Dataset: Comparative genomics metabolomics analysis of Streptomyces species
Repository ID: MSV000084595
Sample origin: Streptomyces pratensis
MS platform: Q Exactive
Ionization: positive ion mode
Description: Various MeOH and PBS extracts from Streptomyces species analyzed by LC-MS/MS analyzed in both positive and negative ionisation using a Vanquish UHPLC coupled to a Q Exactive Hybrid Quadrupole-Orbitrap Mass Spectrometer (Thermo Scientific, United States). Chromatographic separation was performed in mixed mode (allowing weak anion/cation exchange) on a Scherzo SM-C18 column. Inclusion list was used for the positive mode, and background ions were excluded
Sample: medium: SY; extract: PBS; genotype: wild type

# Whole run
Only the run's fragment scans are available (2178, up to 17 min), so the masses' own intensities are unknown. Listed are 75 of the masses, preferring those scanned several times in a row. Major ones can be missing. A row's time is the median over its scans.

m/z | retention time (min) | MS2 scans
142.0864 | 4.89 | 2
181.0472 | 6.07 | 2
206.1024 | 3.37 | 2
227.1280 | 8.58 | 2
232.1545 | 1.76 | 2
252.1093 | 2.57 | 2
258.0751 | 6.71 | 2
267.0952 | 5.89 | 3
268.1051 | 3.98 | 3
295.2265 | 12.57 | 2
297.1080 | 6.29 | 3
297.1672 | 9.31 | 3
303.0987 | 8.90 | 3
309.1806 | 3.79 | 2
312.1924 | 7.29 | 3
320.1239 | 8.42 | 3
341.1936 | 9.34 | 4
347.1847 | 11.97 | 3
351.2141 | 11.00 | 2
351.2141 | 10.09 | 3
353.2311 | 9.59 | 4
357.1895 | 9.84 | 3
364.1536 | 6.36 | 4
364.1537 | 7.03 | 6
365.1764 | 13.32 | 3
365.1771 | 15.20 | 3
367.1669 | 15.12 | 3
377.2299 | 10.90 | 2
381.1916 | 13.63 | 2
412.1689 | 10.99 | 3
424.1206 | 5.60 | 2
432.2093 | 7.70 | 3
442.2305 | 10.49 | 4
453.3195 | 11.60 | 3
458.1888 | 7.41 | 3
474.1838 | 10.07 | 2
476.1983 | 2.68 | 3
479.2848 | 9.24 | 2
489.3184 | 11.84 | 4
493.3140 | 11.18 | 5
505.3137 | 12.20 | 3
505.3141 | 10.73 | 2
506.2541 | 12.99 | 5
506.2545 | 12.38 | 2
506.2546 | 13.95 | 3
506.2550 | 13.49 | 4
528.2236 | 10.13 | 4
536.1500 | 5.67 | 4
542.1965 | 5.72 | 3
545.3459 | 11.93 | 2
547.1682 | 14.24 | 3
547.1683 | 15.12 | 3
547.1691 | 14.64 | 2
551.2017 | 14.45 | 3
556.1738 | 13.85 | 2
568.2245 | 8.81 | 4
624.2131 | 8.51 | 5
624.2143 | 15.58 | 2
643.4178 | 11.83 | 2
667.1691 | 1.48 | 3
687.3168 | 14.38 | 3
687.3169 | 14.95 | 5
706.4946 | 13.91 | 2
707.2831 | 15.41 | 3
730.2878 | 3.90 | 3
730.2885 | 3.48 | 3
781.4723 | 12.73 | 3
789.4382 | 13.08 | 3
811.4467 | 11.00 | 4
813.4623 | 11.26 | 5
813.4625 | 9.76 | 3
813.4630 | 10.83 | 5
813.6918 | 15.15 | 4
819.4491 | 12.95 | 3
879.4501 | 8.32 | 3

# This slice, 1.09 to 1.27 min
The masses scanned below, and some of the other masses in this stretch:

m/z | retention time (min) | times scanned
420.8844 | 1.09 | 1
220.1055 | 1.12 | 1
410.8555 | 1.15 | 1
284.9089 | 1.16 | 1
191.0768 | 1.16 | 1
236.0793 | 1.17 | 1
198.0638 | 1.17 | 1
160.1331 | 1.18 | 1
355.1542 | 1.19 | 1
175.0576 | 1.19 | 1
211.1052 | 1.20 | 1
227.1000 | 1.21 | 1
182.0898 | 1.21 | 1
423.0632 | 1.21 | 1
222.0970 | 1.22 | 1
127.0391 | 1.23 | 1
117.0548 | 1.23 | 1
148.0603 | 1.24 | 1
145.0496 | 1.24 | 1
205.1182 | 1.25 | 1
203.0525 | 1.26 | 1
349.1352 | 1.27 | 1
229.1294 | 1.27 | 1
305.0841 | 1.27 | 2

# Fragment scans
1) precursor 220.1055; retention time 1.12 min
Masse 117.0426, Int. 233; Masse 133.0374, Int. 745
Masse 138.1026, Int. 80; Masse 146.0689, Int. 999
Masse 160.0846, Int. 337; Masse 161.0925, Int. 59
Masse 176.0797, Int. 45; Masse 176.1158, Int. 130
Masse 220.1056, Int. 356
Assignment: C9H15N3NaO2+; most likely C9H15N3O2 as [M+Na]+. No structure assigned. Likely class: Carboxylic acids and derivatives.
Peak assignments:
117.0426: C5H6N2Na+
133.0374: C5H6N2NaO+ loss of C4H9NO
138.1026: C7H12N3+ loss of C2H3NaO2
146.0689: C6H9N3Na+ loss of C3H6O2
160.0846: C7H11N3Na+ loss of C2H4O2
176.0797: C7H11N3NaO+ loss of C2H4O
176.1158: C8H15N3Na+ loss of CO2
220.1056: C9H15N3NaO2+ (precursor)
Structure candidates for C9H15N3O2 [M+Na]+, most likely first:
Hercynine, C[N+](C)(C)C(Cc1cnc[nH]1)C(=O)[O-]: 35%
2-[ethyl(methyl)amino]-3-(1H-imidazol-5-yl)propanoic acid, CCN(C)C(Cc1cnc[nH]1)C(=O)O: 10%
none of these: 55%

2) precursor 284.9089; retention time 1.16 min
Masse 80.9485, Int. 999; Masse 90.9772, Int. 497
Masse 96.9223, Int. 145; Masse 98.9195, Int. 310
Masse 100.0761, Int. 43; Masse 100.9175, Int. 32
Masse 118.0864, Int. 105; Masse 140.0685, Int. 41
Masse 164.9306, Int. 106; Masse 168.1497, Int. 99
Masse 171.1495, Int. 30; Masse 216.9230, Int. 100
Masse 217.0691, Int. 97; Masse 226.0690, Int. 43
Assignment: Likely inorganic or metal-containing ion.

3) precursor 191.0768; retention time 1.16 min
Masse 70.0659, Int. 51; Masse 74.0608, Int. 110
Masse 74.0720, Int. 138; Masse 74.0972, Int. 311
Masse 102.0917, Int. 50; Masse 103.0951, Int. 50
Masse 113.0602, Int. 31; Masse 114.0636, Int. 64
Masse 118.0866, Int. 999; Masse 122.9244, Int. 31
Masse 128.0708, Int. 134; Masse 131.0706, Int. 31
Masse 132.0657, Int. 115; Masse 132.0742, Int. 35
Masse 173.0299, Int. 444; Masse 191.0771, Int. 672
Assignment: By mass alone: 74.0720 C2H8N3+. No formula scored well. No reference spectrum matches.

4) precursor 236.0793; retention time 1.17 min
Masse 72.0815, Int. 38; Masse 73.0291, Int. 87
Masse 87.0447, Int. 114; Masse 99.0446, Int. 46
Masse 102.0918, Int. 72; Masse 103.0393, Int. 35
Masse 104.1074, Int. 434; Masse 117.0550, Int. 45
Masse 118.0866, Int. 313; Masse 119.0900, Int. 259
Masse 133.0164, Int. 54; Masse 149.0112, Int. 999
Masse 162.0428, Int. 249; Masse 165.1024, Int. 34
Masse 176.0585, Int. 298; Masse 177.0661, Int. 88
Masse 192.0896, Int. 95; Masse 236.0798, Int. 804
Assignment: Appears at about the same time as scan 1, and together they fit one molecule, C9H15N3O2, as [M+Na]+ there and [M+K]+ here. From this scan alone: Precursor loses C2H4O2 to 176.0585. By mass alone: 118.0866 C5H12NO2+, 104.1074 C5H14NO+, 102.0918 C5H12NO+, 87.0447 C4H7O2+, 73.0291 C3H5O2+. Often a marker: 104.1074 (choline); isomers are possible. No formula scored well. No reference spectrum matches.

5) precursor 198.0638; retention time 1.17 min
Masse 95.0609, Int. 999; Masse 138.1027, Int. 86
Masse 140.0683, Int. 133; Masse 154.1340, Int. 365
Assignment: By mass alone: 95.0609 C5H7N2+. No formula scored well. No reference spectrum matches.

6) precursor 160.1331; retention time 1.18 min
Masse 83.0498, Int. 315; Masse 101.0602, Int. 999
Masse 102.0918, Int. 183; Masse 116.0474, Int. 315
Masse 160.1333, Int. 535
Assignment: Composition C8H18NO2+; not identified further.
Peak assignments:
83.0498: C5H7O+
101.0602: C5H9O2+ loss of C3H9N
102.0918: C5H12NO+ loss of C3H6O
160.1333: C8H18NO2+ (precursor)

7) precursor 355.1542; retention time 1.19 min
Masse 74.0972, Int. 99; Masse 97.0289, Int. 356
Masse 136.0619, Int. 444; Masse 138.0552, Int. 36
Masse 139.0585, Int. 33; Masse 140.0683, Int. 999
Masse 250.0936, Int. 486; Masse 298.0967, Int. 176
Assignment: Composition C14H23N6O3S+; not identified further.
Peak assignments:
74.0972: C4H12N+
97.0289: C5H5O2+
136.0619: C5H6N5+
250.0936: C10H12N5O3+
298.0967: C11H16N5O3S+ loss of C3H7N

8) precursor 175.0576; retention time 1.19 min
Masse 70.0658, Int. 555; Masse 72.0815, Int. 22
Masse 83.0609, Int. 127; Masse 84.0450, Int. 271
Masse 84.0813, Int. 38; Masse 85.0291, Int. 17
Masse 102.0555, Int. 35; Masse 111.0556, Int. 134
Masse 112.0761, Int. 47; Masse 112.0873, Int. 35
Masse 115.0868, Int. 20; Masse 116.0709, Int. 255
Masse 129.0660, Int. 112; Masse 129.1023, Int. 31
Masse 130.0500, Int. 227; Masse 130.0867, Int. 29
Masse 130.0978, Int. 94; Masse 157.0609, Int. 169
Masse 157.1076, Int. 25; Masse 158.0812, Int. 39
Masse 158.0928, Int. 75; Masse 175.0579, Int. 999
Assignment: By mass alone: 130.0500 C5H8NO3+, 129.0660 C5H9N2O2+, 111.0556 C5H7N2O+, 102.0555 C4H8NO2+. No formula scored well. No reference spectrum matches.

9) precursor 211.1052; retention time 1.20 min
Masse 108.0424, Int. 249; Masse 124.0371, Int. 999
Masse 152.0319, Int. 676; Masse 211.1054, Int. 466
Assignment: C8H16N2NaO3+; most likely C8H16N2O3 as [M+Na]+. No structure assigned.
Peak assignments:
108.0424: C4H7NNaO+
124.0371: C4H7NNaO2+ loss of C4H9NO
152.0319: C5H7NNaO3+ loss of C3H9N
211.1054: C8H16N2NaO3+ (precursor)
Structure candidates for C8H16N2O3 [M+Na]+, most likely first:
DIBOA tetrahexose, C[N+](C)(C)C(CCC(N)=O)C(=O)[O-]: 25%
none of these: 75%

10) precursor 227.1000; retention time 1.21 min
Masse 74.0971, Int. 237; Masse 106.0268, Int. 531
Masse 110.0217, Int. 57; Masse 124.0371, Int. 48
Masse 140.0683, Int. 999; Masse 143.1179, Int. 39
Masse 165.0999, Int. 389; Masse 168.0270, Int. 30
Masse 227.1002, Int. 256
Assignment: Tentative composition C8H16N2NaO4+.
Peak assignments:
74.0971: C4H12N+
106.0268: C4H5NNaO+
110.0217: C3H5NNaO2+
124.0371: C4H7NNaO2+
140.0683: C5H11NNaO2+ loss of C3H5NO2
165.0999: C7H14N2NaO+ loss of CH2O3
227.1002: C8H16N2NaO4+ (precursor)

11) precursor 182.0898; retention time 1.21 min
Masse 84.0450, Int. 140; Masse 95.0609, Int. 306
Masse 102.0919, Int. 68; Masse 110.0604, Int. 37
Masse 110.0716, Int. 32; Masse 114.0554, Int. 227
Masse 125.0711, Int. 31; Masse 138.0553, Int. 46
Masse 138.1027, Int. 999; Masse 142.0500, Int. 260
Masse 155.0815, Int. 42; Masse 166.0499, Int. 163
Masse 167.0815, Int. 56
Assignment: By mass alone: 114.0554 C5H8NO2+, 102.0919 C5H12NO+, 84.0450 C4H6NO+. No formula scored well. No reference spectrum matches.

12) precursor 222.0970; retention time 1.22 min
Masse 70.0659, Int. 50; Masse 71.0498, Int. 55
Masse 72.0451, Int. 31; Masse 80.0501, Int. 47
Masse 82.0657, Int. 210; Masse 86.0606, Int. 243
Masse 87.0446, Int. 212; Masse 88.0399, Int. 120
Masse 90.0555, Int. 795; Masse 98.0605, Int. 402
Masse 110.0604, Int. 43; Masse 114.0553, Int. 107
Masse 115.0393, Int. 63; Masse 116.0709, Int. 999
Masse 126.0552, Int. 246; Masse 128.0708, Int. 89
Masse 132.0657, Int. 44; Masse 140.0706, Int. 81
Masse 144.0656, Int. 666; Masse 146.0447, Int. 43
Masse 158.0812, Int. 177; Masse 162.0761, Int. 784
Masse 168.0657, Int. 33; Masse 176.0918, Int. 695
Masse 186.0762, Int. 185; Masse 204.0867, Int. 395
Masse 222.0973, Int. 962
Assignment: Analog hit: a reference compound | O=C(O)CC(NCC(O)C(O)CO)C(=O)O | [M+H]+ | delta -15.9949 | -O. Likely C8H15NO6, observed as [M+H]+. The link is tentative.
Peak assignments:
71.0498: C4H7O+
72.0451: C3H6NO+
80.0501: C5H6N+
86.0606: C4H8NO+
87.0446: C4H7O2+
88.0399: C3H6NO2+
98.0605: C5H8NO+
114.0553: C5H8NO2+
116.0709: C5H10NO2+
126.0552: C6H8NO2+
132.0657: C5H10NO3+ loss of C3H6O3
140.0706: C7H10NO2+
144.0656: C6H10NO3+ loss of C2H6O3
146.0447: C5H8NO4+ loss of C3H8O2
158.0812: C7H12NO3+ loss of CH2O2 + H2O
162.0761: C6H12NO4+ loss of C2H4O2
168.0657: C8H10NO3+ loss of 3 H2O
176.0918: C7H14NO4+ loss of CH2O2
186.0762: C8H12NO4+ loss of 2 H2O
204.0867: C8H14NO5+ loss of H2O
222.0973: C8H16NO6+ (precursor)

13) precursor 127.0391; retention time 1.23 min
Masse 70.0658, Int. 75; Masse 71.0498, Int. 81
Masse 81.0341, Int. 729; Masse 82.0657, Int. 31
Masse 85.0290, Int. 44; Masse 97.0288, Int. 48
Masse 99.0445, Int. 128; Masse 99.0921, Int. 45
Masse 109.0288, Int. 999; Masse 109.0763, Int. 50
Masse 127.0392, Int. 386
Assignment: Composition C6H7O3+; not identified further.
Peak assignments:
71.0498: C4H7O+ loss of C2O2
81.0341: C5H5O+ loss of CH2O2
85.0290: C4H5O2+ loss of C2H2O
97.0288: C5H5O2+ loss of CH2O
99.0445: C5H7O2+ loss of CO
109.0288: C6H5O2+ loss of H2O
127.0392: C6H7O3+ (precursor)

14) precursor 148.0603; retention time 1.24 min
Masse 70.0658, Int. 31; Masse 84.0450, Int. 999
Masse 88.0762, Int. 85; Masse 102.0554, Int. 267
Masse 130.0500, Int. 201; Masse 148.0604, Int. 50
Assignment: glutamic acid, NC(CCC(=O)O)C(=O)O; C5H9NO4, [M+H]+. No standard was run.
Peak assignments:
84.0450: C4H6NO+ loss of CH2O2 + H2O
102.0554: C4H8NO2+ loss of CH2O2
130.0500: C5H8NO3+ loss of H2O
148.0604: C5H10NO4+ (precursor)
Structure candidates for C5H9NO4 [M+H]+, most likely first:
glutamic acid, NC(CCC(=O)O)C(=O)O: 92%
none of these: 8%

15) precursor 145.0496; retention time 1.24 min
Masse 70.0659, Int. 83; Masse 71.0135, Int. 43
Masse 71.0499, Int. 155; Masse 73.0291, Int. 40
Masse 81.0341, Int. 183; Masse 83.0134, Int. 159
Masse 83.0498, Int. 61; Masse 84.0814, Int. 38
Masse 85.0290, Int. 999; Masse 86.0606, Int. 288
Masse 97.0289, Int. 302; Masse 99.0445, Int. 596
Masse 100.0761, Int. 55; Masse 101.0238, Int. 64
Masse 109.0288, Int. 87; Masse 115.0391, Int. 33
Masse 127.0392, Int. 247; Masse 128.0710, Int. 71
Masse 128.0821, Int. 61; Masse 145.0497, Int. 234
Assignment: Composition C6H9O4+; not identified further.
Peak assignments:
71.0135: C3H3O2+ loss of C3H6O2
71.0499: C4H7O+ loss of C2H2O3
73.0291: C3H5O2+ loss of C3H4O2
81.0341: C5H5O+ loss of CH2O2 + H2O
83.0134: C4H3O2+ loss of C2H6O2
83.0498: C5H7O+ loss of CH2O3
85.0290: C4H5O2+ loss of C2H4O2
97.0289: C5H5O2+ loss of CH4O2
99.0445: C5H7O2+ loss of CH2O2
101.0238: C4H5O3+ loss of C2H4O
109.0288: C6H5O2+ loss of 2 H2O
127.0392: C6H7O3+ loss of H2O
145.0497: C6H9O4+ (precursor)

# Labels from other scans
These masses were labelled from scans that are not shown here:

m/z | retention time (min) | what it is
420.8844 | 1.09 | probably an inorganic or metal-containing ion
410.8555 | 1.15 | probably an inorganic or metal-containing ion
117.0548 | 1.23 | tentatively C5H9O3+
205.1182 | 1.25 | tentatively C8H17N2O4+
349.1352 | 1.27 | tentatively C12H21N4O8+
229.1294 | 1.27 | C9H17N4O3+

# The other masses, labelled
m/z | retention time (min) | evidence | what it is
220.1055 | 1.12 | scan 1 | probably C9H15N3O2 [M+Na]+
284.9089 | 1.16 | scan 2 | probably an inorganic or metal-containing ion
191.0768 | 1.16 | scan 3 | unassigned
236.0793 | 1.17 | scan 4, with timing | probably [M+K]+ of the molecule that gives 220.1055 (C9H15N3O2)
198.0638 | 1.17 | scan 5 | unassigned
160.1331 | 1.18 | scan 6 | C8H18NO2+
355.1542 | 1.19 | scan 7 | C14H23N6O3S+
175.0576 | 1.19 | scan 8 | unassigned
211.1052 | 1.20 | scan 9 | probably C8H16N2O3 [M+Na]+
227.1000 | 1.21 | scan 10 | tentatively C8H16N2NaO4+
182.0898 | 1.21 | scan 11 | unassigned
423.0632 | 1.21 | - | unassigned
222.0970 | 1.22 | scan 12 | probably C8H15NO6 [M+H]+
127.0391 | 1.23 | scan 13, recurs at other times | C6H7O3+ (perhaps background, or a peak's tail)
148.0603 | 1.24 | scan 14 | glutamic acid, C5H9NO4 [M+H]+
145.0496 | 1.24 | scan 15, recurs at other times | C6H9O4+ (perhaps background, or a peak's tail)
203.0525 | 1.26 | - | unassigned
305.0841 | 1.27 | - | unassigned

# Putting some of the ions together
- At 1.12 min, 2 masses probably come from one molecule, C9H15N3O2: 220.1055 [M+Na]+ and 236.0793 [M+K]+.